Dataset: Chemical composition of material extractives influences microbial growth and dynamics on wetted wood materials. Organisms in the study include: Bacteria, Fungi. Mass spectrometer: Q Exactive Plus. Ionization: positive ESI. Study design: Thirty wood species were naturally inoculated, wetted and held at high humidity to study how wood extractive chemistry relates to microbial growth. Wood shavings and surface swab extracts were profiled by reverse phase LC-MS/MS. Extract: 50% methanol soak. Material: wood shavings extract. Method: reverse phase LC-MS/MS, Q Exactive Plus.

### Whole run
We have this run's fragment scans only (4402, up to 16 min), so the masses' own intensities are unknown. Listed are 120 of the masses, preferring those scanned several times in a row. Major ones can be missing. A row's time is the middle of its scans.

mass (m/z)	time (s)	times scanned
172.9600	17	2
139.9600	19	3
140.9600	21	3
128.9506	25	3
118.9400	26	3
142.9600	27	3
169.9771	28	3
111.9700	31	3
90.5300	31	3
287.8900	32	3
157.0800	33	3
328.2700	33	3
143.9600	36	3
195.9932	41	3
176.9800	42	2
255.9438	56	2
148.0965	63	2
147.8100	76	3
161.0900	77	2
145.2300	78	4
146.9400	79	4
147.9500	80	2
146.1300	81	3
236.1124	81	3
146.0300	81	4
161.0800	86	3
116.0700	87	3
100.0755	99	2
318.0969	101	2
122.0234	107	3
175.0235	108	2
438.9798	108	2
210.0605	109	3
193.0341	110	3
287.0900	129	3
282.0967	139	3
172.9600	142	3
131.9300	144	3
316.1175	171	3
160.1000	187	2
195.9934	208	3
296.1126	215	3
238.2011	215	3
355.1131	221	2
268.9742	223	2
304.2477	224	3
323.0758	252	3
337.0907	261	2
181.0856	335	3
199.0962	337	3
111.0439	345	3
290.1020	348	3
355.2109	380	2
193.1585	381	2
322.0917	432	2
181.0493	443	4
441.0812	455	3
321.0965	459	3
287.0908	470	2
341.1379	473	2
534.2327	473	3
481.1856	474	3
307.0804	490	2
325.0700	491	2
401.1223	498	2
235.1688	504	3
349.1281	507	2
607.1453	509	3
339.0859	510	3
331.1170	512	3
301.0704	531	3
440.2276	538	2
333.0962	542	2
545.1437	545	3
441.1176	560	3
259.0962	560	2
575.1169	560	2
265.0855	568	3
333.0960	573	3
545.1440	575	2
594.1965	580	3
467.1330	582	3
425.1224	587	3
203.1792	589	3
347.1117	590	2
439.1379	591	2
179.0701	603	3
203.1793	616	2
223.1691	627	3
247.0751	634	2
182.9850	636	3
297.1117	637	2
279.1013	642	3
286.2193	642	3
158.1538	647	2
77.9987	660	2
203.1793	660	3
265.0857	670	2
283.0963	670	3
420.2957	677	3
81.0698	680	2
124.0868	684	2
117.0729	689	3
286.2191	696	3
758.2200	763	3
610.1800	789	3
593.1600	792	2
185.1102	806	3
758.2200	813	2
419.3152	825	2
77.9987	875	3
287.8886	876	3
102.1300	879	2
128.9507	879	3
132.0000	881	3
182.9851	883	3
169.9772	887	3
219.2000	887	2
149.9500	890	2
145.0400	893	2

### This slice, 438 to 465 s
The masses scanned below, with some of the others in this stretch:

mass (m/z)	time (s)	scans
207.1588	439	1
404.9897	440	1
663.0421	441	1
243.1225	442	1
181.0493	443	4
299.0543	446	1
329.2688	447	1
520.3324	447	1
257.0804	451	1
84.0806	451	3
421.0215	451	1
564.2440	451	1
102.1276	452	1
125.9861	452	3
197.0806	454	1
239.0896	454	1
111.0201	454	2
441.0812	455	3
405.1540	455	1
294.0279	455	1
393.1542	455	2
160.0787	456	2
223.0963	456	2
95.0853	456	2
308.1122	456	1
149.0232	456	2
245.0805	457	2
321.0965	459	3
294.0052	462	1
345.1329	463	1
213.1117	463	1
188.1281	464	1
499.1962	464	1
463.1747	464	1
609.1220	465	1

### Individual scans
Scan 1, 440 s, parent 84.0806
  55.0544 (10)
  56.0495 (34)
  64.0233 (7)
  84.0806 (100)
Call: C5H10N+; most likely C5H9N as [M+H]+. No structure assigned. (p = 0.97).
Possible structures for C5H9N [M+H]+ (probability):
Pentanenitrile, CCCCC#N 0.24
2-methyl-1-azabicyclo[1.1.1]pentane, CC1C2CN1C2 0.14
2-Methylbutyronitrile, CCC(C)C#N 0.05
not listed 0.57
Assigned peaks:
84.0806 = C5H10N+ (precursor)
56.0495 = C3H6N+ (loss of C2H4)
55.0544 = C4H7+ (loss of CH3N)

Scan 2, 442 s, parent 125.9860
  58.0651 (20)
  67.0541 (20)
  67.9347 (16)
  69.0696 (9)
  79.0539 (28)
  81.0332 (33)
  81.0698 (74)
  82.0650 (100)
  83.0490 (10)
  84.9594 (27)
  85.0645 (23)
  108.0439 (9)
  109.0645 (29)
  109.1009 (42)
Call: Probably not a sample metabolite as such: calcium adduct ion, CaC3H4NO2+. This scan alone may not settle the call. (p = 0.77)

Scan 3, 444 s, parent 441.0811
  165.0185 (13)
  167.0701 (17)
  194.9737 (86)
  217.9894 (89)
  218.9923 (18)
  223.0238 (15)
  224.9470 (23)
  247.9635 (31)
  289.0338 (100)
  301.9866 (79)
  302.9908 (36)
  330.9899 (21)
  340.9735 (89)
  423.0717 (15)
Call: The ion is C22H17O10+. This scan alone may not settle the call. Some main peaks are unassigned, so the spectrum may be mixed.

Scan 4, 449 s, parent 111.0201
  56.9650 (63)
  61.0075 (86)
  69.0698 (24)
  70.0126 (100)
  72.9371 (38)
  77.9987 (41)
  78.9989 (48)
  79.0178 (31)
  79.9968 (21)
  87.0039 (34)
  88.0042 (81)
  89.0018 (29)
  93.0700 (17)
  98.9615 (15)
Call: No confident formula. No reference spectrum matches.

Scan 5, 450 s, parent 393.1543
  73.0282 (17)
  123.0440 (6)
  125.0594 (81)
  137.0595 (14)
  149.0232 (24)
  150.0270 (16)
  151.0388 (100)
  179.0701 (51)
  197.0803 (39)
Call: The ion is C20H25O8+. (p = 1.00). Likely class: Organooxygen compounds.
Assigned peaks:
197.0803 = C10H13O4+
179.0701 = C10H11O3+
151.0388 = C8H7O3+
149.0232 = C8H5O3+
137.0595 = C8H9O2+
125.0594 = C7H9O2+
123.0440 = C7H7O2+
73.0282 = C3H5O2+

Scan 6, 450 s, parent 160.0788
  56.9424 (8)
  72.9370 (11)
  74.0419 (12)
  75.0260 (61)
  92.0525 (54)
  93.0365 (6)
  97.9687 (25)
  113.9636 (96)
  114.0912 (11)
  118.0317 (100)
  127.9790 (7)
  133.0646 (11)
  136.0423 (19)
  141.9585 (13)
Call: Losses from the precursor: C3H6 to 118.0317. Low-mass fragments fit 114.0912 C6H12NO+. No confident formula. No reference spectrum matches.

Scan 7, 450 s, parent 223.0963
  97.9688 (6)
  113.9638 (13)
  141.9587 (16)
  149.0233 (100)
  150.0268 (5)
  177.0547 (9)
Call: [M+H]+ of C12H14O4; best candidate, uncertain: Diethyl phthalate, CCOC(=O)c1ccccc1C(=O)OCC. (p = 0.58). Likely class: Benzene and substituted derivatives.
Possible structures for C12H14O4 [M+H]+ (probability):
Diethyl phthalate, CCOC(=O)c1ccccc1C(=O)OCC 0.58
not listed 0.42
Assigned peaks:
177.0547 = C10H9O3+ (loss of C2H6O)
149.0233 = C8H5O3+ (loss of C4H10O)

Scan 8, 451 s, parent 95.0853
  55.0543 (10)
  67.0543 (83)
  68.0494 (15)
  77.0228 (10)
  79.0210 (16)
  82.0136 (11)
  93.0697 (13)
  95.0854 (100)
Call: The ion is C7H11+. May be an in-source fragment. (p = 1.00).
Assigned peaks:
95.0854 = C7H11+ (precursor)
67.0543 = C5H7+ (loss of C2H4)
55.0543 = C4H7+ (loss of C3H4)

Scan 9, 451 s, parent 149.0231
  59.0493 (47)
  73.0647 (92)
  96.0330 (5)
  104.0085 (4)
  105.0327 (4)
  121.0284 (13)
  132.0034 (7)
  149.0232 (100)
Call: Best ion formula, uncertain: C8H5O3+. This scan alone may not settle the call. Some main peaks are unassigned, so the spectrum may be mixed.

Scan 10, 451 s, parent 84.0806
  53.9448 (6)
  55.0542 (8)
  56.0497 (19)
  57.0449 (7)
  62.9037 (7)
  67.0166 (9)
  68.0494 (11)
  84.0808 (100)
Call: The ion is C5H10N+. This scan alone may not settle the call. (p = 0.98).
Assigned peaks:
84.0808 = C5H10N+ (precursor)
68.0494 = C4H6N+ (loss of CH4)
56.0497 = C3H6N+ (loss of C2H4)
55.0542 = C4H7+ (loss of CH3N)

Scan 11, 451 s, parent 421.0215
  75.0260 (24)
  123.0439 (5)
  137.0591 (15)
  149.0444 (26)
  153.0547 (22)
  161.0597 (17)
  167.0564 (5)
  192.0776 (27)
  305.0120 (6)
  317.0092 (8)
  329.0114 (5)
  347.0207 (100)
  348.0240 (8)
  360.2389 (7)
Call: Losses from the precursor: C2H2O3 to 347.0207. Low-mass fragments fit 153.0547 C8H9O3+, 149.0444 C5H9O5+. Ranked ion formulas (unconfirmed): C18H13O10S+ 0.47. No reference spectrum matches.

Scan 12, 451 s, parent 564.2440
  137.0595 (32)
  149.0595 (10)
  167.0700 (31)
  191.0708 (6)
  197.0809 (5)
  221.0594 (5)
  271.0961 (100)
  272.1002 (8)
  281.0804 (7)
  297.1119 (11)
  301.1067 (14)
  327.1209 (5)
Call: C28H38NO11+; most likely C28H34O11 as [M+NH4]+. No structure assigned. (p = 0.97).
Assigned peaks:
301.1067 = C17H17O5+
297.1119 = C18H17O4+
281.0804 = C17H13O4+
271.0961 = C16H15O4+
221.0594 = C15H9O2+
197.0809 = C10H13O4+
191.0708 = C11H11O3+
167.0700 = C9H11O3+
149.0595 = C9H9O2+
137.0595 = C8H9O2+

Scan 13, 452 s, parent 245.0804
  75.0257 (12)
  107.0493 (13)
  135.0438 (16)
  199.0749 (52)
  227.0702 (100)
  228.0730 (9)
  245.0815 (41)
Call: The ion is C14H13O4+. (p = 1.00).
Assigned peaks:
245.0815 = C14H13O4+ (precursor)
227.0702 = C14H11O3+ (loss of H2O)
199.0749 = C13H11O2+ (loss of CH2O2)
135.0438 = C8H7O2+
107.0493 = C7H7O+

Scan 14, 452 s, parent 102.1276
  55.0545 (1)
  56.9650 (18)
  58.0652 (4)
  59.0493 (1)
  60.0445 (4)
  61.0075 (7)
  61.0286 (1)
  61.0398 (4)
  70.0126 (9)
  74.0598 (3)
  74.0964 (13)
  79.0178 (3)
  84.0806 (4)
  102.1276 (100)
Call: The ion is C6H16N+.

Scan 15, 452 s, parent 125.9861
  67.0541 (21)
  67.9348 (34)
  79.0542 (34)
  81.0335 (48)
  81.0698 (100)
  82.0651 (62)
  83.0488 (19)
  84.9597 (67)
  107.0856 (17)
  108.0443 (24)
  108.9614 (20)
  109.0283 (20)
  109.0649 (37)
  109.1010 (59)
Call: No confident formula. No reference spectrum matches.

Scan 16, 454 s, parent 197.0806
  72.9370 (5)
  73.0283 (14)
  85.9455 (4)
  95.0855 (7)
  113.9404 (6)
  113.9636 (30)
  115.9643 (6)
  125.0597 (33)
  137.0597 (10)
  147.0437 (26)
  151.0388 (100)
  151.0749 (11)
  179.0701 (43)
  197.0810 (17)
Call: The ion is C10H13O4+. (p = 1.00).
Assigned peaks:
197.0810 = C10H13O4+ (precursor)
179.0701 = C10H11O3+ (loss of H2O)
151.0749 = C9H11O2+ (loss of CH2O2)
151.0388 = C8H7O3+ (loss of C2H6O)
147.0437 = C9H7O2+
137.0597 = C8H9O2+ (loss of C2H4O2)
125.0597 = C7H9O2+ (loss of C3H4O2)
95.0855 = C7H11+
73.0283 = C3H5O2+

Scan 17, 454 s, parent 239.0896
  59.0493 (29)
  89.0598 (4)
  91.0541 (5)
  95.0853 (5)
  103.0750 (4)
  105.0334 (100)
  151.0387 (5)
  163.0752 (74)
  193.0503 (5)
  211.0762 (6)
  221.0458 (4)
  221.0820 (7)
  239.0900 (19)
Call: [M+Na]+ of C10H16O5; best candidate, uncertain: Lactone G (AA-DEG), O=C1CCCCC(=O)OCCOCCO1. Another ion of the same compound would help confirm this. (p = 0.54).
Assigned peaks:
239.0900 = C10H16NaO5+ (precursor)
163.0752 = C10H11O2+
151.0387 = C8H7O3+
105.0334 = C7H5O+
103.0750 = C5H11O2+
95.0853 = C7H11+
91.0541 = C7H7+
89.0598 = C4H9O2+
59.0493 = C3H7O+

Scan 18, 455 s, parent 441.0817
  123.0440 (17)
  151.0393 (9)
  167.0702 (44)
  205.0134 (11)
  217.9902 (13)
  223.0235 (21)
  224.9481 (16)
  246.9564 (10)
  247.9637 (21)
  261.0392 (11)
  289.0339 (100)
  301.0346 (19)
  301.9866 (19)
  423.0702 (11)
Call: C22H17O10+; most likely C22H16O10 as [M+H]+. No structure assigned. (p = 0.96). Likely class: Flavonoids.
Assigned peaks:
423.0702 = C22H15O9+ (loss of H2O)
301.0346 = C15H9O7+
289.0339 = C14H9O7+
261.0392 = C13H9O6+
223.0235 = C10H7O6+
151.0393 = C8H7O3+
123.0440 = C7H7O2+

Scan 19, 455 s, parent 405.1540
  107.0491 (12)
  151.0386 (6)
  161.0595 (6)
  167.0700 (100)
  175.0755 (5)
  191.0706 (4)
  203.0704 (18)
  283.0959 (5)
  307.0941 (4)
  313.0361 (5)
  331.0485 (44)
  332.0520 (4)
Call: The ion is C21H25O8+. (p = 1.00).
Assigned peaks:
283.0959 = C17H15O4+
203.0704 = C12H11O3+
191.0706 = C11H11O3+
175.0755 = C11H11O2+
167.0700 = C9H11O3+
161.0595 = C10H9O2+
151.0386 = C8H7O3+
107.0491 = C7H7O+

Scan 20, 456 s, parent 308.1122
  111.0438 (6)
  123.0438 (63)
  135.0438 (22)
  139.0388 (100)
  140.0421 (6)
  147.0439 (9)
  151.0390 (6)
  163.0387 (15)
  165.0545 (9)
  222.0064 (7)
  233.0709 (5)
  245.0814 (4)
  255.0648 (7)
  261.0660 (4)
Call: [M+NH4]+ of C15H14O6; best candidate, uncertain: epicatechin, Oc1cc(O)c2c(c1)OC(c1ccc(O)c(O)c1)C(O)C2. (p = 0.67).
Possible structures for C15H14O6 [M+NH4]+ (probability):
epicatechin, Oc1cc(O)c2c(c1)OC(c1ccc(O)c(O)c1)C(O)C2 0.67
Oc1cc(O)c(CC2OC2c2ccc(O)c(O)c2)c(O)c1 0.07
Mesquitol, Oc1ccc(C2Oc3c(ccc(O)c3O)CC2O)cc1O 0.03
not listed 0.23
Assigned peaks:
255.0648 = C15H11O4+ (loss of 2 H2O + NH3)
245.0814 = C14H13O4+ (loss of CH5NO2)
165.0545 = C9H9O3+
163.0387 = C9H7O3+
151.0390 = C8H7O3+
147.0439 = C9H7O2+
139.0388 = C7H7O3+
135.0438 = C8H7O2+
123.0438 = C7H7O2+
111.0438 = C6H7O2+

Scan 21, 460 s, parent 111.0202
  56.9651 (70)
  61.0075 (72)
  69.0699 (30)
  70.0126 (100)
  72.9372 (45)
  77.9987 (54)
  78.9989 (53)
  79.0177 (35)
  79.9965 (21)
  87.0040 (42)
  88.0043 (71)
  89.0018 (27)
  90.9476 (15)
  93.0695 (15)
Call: No confident formula. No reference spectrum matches.

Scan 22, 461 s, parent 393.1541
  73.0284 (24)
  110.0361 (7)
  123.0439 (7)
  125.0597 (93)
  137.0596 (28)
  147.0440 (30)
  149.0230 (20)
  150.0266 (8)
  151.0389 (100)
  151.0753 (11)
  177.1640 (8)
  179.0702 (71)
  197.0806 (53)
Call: The ion is C20H25O8+. (p = 1.00). Likely class: Organooxygen compounds.
Assigned peaks:
197.0806 = C10H13O4+
179.0702 = C10H11O3+
177.1640 = C13H21+
151.0753 = C9H11O2+
151.0389 = C8H7O3+
149.0230 = C8H5O3+
147.0440 = C9H7O2+
137.0596 = C8H9O2+
125.0597 = C7H9O2+
123.0439 = C7H7O2+
73.0284 = C3H5O2+

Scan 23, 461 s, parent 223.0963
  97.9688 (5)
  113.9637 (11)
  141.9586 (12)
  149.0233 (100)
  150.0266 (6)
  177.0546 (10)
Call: [M+H]+ of C12H14O4; best candidate, uncertain: Diethyl phthalate, CCOC(=O)c1ccccc1C(=O)OCC. (p = 0.58). Likely class: Benzene and substituted derivatives.
Possible structures for C12H14O4 [M+H]+ (probability):
Diethyl phthalate, CCOC(=O)c1ccccc1C(=O)OCC 0.58
not listed 0.42
Assigned peaks:
177.0546 = C10H9O3+ (loss of C2H6O)
149.0233 = C8H5O3+ (loss of C4H10O)

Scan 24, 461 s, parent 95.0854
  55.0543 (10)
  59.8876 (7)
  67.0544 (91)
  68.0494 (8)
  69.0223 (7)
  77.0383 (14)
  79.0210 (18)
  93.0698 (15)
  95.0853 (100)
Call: The ion is C7H11+. May be an in-source fragment. (p = 1.00).
Assigned peaks:
95.0853 = C7H11+ (precursor)
67.0544 = C5H7+ (loss of C2H4)
55.0543 = C4H7+ (loss of C3H4)

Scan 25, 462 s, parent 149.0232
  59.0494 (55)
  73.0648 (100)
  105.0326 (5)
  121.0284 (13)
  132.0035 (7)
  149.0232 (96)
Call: Best ion formula, uncertain: C8H5O3+. This scan alone may not settle the call. Some main peaks are unassigned, so the spectrum may be mixed.

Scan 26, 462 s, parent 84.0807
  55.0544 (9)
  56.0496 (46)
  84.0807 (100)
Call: The ion is C5H10N+. (p = 1.00).
Assigned peaks:
84.0807 = C5H10N+ (precursor)
56.0496 = C3H6N+ (loss of C2H4)
55.0544 = C4H7+ (loss of CH3N)

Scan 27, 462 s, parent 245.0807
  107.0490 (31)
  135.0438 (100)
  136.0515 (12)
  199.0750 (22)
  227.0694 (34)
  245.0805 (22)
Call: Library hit: piceatannol; C14H12O4; [M+H]+; Oc1cc(O)cc(C=Cc2ccc(O)c(O)c2)c1. Belongs to Stilbenes.
Assigned peaks:
245.0805 = C14H13O4+ (precursor)
227.0694 = C14H11O3+ (loss of H2O)
199.0750 = C13H11O2+ (loss of CH2O2)
136.0515 = C8H8O2+•
135.0438 = C8H7O2+
107.0490 = C7H7O+

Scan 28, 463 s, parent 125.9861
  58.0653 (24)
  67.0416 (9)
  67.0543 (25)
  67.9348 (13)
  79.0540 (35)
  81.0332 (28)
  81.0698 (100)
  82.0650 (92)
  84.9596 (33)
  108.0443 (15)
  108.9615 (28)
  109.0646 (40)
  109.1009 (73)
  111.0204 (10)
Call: No confident formula. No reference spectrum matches.

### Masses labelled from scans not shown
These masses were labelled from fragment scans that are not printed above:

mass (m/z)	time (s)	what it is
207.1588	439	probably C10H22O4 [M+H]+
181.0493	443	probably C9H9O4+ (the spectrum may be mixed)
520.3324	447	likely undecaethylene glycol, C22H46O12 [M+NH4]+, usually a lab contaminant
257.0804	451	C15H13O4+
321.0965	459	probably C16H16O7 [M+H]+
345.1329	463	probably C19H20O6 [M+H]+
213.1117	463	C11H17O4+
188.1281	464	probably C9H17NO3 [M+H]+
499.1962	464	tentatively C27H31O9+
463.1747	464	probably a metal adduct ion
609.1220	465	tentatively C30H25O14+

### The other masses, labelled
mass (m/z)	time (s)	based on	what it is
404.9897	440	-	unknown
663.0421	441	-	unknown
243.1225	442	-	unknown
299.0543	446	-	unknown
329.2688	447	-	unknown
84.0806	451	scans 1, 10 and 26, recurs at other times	probably C5H9N [M+H]+ (perhaps background, or a peak's tail)
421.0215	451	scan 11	unknown
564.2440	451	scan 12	probably C28H34O11 [M+NH4]+
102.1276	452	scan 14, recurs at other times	probably C6H16N+ (perhaps background, or a peak's tail)
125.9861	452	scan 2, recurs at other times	probably a calcium adduct ion (perhaps background, or a peak's tail)
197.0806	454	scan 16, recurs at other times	C10H13O4+ (perhaps background, or a peak's tail)
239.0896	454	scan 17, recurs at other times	tentatively Lactone G (AA-DEG), C10H16O5 [M+Na]+, usually a lab contaminant (perhaps background, or a peak's tail)
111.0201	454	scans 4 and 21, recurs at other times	unknown (perhaps background, or a peak's tail)
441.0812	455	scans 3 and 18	probably C22H16O10 [M+H]+
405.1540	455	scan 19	C21H25O8+
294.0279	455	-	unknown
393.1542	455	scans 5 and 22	C20H25O8+
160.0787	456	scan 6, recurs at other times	unknown (perhaps background, or a peak's tail)
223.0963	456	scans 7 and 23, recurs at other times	tentatively Diethyl phthalate, C12H14O4 [M+H]+, usually a lab contaminant (perhaps background, or a peak's tail)
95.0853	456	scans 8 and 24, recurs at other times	C7H11+ (perhaps background, or a peak's tail)
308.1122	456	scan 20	tentatively epicatechin, C15H14O6 [M+NH4]+
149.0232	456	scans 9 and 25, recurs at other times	tentatively C8H5O3+ (the spectrum may be mixed) (perhaps background, or a peak's tail)
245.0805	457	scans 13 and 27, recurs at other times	putatively piceatannol, C14H12O4 [M+H]+ (perhaps background, or a peak's tail)
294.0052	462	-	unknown